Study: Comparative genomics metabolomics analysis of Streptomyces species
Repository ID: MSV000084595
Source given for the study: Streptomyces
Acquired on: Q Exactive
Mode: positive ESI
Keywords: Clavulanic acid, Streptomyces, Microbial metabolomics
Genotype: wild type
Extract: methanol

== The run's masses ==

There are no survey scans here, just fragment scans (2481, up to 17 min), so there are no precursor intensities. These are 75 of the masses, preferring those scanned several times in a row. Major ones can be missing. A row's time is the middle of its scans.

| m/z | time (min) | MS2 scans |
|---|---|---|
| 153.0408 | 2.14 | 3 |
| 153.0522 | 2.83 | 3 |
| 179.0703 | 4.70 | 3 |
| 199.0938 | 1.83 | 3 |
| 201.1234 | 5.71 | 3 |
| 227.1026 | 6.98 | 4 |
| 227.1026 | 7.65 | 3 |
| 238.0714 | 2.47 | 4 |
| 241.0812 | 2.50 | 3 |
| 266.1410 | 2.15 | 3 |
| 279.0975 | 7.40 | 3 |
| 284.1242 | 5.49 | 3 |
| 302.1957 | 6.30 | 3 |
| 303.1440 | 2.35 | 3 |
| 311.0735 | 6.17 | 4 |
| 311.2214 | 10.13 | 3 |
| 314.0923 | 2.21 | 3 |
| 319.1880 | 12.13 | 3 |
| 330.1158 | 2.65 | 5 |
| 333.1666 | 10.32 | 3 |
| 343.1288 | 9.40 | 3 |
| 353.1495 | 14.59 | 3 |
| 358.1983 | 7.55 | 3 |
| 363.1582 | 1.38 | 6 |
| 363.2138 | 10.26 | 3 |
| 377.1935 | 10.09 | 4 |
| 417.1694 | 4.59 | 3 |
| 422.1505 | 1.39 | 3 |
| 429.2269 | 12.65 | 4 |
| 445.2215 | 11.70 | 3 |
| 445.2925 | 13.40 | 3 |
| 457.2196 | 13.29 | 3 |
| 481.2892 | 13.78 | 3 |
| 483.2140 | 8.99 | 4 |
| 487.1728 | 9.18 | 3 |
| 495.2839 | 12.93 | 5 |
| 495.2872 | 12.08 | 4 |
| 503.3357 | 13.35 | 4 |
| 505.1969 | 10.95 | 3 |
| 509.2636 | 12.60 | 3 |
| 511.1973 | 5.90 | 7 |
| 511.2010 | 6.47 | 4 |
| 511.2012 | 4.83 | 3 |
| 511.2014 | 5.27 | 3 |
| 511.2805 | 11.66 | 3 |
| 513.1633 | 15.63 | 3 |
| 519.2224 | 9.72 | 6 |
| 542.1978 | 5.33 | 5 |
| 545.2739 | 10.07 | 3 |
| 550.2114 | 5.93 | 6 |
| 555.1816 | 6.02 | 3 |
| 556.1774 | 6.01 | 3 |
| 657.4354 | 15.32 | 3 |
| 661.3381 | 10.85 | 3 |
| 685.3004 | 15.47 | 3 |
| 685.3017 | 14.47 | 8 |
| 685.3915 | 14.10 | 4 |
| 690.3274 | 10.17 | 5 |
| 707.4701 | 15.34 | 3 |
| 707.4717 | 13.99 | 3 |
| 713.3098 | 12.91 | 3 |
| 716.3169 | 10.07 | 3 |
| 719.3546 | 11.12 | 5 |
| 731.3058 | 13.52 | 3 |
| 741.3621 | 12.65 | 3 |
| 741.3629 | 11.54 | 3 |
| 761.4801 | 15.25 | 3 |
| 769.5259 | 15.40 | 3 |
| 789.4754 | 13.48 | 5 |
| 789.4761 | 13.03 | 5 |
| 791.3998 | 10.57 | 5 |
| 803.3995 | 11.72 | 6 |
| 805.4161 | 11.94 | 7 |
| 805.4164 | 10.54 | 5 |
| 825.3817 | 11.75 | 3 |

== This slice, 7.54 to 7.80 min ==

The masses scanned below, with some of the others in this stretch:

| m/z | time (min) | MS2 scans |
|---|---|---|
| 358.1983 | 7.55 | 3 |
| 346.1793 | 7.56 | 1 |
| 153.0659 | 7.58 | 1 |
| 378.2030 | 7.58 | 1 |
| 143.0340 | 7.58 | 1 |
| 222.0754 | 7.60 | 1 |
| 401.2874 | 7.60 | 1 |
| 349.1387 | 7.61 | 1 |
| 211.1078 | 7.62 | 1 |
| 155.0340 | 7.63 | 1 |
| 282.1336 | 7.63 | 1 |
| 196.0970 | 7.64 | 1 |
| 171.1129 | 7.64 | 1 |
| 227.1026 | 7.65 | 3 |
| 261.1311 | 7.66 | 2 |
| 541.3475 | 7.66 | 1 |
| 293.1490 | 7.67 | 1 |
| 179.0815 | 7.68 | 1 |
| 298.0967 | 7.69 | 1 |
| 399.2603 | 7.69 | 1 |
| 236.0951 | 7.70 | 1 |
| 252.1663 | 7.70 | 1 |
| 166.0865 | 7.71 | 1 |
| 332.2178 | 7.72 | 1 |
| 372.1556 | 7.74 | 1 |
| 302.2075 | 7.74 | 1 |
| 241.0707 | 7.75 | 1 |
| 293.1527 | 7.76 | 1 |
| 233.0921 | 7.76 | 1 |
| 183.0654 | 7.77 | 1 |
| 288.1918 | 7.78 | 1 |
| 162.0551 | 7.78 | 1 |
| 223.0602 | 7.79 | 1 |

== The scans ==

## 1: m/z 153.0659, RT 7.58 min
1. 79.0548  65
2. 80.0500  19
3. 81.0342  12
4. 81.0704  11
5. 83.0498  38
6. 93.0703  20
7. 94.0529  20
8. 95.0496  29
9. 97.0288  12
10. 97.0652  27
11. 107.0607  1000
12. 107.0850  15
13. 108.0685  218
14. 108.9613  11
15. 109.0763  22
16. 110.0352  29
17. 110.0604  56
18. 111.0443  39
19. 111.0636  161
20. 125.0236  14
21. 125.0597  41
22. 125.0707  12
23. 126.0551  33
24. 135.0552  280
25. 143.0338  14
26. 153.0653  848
The ion is C7H9N2O2+. Confidence 1.00.

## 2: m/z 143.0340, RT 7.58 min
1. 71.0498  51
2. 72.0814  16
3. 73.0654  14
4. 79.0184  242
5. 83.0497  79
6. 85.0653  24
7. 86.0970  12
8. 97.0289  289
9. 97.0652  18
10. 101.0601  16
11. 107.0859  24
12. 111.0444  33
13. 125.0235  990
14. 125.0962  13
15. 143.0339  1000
Fragments: 125.0235 C6H5O3+, 97.0289 C5H5O2+, 79.0184 C5H3O+. Ion C6H7O4+, likely [M+H]+ of C6H6O4; structure open. Confidence 0.94.
Candidates for C6H6O4 [M+H]+, with the chance of each:
  5-hydroxymethyl-2-furancarboxylic acid, O=C(O)c1ccc(CO)o1 (17%)
  cis,cis-muconic acid, O=C(O)C=CC=CC(=O)O (9%)
  none of these (74%)

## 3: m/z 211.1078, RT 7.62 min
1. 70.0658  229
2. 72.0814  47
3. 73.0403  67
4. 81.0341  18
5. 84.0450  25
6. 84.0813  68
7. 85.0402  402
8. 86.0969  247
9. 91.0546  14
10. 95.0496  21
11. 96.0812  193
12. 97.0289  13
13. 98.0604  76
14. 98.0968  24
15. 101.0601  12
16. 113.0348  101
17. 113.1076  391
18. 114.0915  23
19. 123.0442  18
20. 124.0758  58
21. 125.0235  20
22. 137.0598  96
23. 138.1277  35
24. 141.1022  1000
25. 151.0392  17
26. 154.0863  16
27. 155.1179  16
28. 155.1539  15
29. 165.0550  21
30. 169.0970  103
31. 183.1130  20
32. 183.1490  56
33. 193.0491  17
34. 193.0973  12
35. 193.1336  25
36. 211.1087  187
The ion is C10H15N2O3+. Confidence 0.99.

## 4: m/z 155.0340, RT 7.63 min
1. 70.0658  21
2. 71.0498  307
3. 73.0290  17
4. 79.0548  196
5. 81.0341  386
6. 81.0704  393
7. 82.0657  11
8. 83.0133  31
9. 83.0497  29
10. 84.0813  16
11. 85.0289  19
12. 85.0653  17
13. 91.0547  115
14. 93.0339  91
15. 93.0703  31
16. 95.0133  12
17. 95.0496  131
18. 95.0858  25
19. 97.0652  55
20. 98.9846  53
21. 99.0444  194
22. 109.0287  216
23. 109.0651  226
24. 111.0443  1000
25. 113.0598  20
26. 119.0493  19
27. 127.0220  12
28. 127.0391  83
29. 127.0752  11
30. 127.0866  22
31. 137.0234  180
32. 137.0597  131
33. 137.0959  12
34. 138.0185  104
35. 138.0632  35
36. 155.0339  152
Assigned product ions: 111.0443 C6H7O2+, 81.0341 C5H5O+. The ion is C7H7O4+. Confidence 0.99.

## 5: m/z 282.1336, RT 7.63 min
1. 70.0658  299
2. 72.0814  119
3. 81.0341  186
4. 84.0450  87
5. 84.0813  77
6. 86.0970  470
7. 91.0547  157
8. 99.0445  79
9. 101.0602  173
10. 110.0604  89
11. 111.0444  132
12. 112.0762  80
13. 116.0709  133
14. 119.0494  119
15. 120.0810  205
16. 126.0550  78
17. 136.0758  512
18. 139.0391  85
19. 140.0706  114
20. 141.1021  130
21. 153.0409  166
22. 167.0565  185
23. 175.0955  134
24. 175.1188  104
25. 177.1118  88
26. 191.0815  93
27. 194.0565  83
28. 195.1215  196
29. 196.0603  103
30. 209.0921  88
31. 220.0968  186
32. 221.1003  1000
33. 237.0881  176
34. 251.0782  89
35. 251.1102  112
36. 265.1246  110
Mass differences fit C6H10O4 to 136.0758, C6H10O5 to 120.0810. Small ions: 136.0758 C8H10NO+, 120.0810 C8H10N+, 101.0602 C5H9O2+, 86.0970 C5H12N+, 81.0341 C5H5O+.

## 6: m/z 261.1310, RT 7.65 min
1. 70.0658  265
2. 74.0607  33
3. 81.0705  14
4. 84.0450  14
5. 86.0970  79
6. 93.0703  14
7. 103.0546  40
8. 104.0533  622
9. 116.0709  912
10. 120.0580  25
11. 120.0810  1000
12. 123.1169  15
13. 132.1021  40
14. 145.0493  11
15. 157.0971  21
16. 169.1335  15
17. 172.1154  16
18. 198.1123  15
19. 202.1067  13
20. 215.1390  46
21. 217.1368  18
Small ions: 120.0810 C8H10N+, 116.0709 C5H10NO2+, 86.0970 C5H12N+.

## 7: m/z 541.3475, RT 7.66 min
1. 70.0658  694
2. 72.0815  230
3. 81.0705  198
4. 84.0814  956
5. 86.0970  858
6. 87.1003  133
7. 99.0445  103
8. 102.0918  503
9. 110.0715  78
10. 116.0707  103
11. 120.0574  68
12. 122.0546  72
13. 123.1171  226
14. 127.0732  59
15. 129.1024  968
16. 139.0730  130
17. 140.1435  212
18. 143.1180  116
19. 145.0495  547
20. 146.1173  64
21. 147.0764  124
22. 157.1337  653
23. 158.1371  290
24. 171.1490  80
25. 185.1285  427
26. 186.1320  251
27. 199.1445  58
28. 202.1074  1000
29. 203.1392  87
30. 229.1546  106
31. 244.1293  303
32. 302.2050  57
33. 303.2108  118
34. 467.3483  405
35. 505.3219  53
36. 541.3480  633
Mass differences fit C2H2O3 to 467.3483. Small ions: 157.1337 C8H17N2O+, 145.0495 C6H9O4+, 129.1024 C6H13N2O+, 86.0970 C5H12N+, 84.0814 C5H10N+. Ranked ion formulas (unconfirmed): C28H49N2O8+, score 0.12.

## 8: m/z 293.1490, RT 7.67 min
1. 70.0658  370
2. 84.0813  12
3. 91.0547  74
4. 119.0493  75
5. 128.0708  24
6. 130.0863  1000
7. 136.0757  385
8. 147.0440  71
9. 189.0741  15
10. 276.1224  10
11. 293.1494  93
Ion C15H21N2O4+, likely [M+H]+ of C15H20N2O4; structure open. Confidence 0.96. Class: Carboxylic acids and derivatives.

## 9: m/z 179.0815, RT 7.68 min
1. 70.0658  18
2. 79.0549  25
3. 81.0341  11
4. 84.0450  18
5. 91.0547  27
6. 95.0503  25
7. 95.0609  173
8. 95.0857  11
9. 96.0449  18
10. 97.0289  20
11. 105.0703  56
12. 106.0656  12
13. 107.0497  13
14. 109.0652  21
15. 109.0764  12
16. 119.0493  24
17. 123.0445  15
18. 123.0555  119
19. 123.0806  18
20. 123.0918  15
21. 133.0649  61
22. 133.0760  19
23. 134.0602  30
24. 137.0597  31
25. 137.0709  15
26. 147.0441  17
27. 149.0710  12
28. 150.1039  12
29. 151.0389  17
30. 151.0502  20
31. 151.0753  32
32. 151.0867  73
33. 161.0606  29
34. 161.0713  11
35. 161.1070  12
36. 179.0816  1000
The ion is C9H11N2O2+. Confidence 0.98.

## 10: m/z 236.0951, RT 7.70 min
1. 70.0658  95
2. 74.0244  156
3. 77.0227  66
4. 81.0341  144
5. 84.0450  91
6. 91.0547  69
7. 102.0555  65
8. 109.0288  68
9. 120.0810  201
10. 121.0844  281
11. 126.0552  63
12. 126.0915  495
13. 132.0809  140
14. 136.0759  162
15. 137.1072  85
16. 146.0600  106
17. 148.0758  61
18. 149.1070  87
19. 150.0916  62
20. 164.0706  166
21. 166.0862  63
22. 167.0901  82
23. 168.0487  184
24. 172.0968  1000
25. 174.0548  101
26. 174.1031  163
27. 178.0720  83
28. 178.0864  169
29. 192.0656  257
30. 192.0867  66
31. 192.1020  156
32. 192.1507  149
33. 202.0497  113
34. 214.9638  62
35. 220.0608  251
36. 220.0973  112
Best ion formula, uncertain: C9H18NO4S+. Confidence 0.60.
Candidates for C9H17NO4S [M+H]+, with the chance of each:
  CC(C)C(=O)NC(CCS(C)=O)C(=O)O (in silico) (8%)
  CCCC(=O)NC(CCS(C)=O)C(=O)O (in silico) (5%)
  none of these (87%)

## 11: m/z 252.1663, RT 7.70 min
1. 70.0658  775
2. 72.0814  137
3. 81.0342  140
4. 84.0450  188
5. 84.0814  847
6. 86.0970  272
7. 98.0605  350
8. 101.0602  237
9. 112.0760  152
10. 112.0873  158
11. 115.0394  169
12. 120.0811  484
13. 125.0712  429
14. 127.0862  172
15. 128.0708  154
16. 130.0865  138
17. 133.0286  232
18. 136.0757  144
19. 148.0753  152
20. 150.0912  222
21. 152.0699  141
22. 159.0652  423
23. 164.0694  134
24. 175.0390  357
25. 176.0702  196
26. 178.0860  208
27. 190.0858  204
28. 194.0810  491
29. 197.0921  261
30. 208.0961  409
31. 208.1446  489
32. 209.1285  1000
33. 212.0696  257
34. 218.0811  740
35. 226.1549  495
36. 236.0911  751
Not annotated.

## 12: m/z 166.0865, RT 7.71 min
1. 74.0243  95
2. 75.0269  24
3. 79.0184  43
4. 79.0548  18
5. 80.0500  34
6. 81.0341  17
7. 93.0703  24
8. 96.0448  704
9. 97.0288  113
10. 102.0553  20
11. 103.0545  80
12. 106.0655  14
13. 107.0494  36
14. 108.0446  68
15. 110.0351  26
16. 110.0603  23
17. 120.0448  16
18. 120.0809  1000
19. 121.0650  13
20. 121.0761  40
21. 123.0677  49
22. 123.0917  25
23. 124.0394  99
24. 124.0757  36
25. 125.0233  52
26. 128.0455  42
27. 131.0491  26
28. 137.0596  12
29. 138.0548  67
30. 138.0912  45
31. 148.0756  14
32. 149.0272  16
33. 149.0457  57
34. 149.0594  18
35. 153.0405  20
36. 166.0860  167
Ion C9H12NO2+, likely [M+H]+ of C9H11NO2; structure open. Confidence 1.00.
Candidates for C9H11NO2 [M+H]+, with the chance of each:
  Phenylalanine, NC(Cc1ccccc1)C(=O)O (44%)
  none of these (56%)

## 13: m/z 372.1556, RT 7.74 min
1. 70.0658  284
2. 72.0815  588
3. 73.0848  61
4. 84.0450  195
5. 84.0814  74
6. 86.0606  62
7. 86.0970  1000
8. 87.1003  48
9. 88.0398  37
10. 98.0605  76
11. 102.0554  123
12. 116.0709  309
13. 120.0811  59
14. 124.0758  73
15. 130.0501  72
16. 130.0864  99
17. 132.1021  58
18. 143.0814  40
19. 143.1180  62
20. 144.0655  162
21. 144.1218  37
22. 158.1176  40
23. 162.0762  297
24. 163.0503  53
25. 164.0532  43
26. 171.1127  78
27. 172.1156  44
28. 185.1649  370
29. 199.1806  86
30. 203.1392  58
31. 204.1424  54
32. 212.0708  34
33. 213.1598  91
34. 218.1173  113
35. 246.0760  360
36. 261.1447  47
Small ions: 162.0762 C6H12NO4+, 144.0655 C6H10NO3+, 116.0709 C5H10NO2+, 86.0970 C5H12N+, 84.0450 C4H6NO+.

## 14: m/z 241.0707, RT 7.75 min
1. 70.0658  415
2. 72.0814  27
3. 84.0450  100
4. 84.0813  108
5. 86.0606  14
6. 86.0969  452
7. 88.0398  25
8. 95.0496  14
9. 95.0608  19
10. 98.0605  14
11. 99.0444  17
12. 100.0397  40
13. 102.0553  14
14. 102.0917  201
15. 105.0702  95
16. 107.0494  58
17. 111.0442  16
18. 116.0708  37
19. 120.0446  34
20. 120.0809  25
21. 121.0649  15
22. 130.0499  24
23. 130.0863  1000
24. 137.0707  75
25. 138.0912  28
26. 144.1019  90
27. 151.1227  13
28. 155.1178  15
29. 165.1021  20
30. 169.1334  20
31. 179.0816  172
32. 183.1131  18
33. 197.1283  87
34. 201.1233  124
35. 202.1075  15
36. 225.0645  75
Small ions: 137.0707 C7H9N2O+, 107.0494 C7H7O+, 105.0702 C8H9+, 84.0450 C4H6NO+.

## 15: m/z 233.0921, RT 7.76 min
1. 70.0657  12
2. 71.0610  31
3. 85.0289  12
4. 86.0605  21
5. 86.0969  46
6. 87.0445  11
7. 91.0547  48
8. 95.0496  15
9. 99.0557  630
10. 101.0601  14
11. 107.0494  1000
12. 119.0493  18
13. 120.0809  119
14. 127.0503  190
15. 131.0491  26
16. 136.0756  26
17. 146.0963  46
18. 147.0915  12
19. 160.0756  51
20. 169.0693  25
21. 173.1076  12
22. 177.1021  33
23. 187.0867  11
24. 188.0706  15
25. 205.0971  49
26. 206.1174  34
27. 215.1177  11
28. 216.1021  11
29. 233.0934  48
Fragments: 107.0494 C7H7O+, 99.0557 C4H7N2O+. The ion is C12H13N2O3+. Confidence 0.98.

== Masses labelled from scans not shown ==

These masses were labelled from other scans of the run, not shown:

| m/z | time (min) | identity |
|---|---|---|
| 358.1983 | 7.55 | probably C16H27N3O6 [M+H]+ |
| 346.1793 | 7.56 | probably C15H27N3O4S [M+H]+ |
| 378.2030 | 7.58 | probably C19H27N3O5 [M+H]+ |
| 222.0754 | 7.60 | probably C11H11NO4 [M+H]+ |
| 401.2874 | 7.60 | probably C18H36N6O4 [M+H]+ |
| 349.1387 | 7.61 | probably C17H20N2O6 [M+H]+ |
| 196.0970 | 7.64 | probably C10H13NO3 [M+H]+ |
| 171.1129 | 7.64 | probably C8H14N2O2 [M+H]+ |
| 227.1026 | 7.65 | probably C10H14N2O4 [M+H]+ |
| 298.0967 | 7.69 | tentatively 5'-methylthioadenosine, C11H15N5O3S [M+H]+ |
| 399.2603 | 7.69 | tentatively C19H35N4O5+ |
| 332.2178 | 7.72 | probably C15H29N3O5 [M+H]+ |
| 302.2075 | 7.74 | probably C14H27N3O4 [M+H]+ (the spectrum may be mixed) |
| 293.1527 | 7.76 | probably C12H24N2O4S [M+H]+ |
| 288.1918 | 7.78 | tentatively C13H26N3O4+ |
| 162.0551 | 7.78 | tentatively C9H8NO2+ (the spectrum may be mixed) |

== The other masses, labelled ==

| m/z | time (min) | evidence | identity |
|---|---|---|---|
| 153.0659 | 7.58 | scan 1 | C7H9N2O2+ |
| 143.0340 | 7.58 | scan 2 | probably C6H6O4 [M+H]+ |
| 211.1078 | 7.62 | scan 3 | C10H15N2O3+ |
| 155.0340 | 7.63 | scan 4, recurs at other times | C7H7O4+ (perhaps background, or a peak's tail) |
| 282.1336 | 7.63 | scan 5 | no label |
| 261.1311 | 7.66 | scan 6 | no label |
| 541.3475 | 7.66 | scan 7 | no label |
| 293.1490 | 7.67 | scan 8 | probably C15H20N2O4 [M+H]+ |
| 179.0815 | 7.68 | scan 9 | C9H11N2O2+ |
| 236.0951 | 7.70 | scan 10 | tentatively C9H18NO4S+ |
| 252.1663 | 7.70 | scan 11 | no label |
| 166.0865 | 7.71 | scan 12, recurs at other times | probably C9H11NO2 [M+H]+ (perhaps background, or a peak's tail) |
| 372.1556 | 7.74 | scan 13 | no label |
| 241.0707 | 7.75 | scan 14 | no label |
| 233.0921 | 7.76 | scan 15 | C12H13N2O3+ |
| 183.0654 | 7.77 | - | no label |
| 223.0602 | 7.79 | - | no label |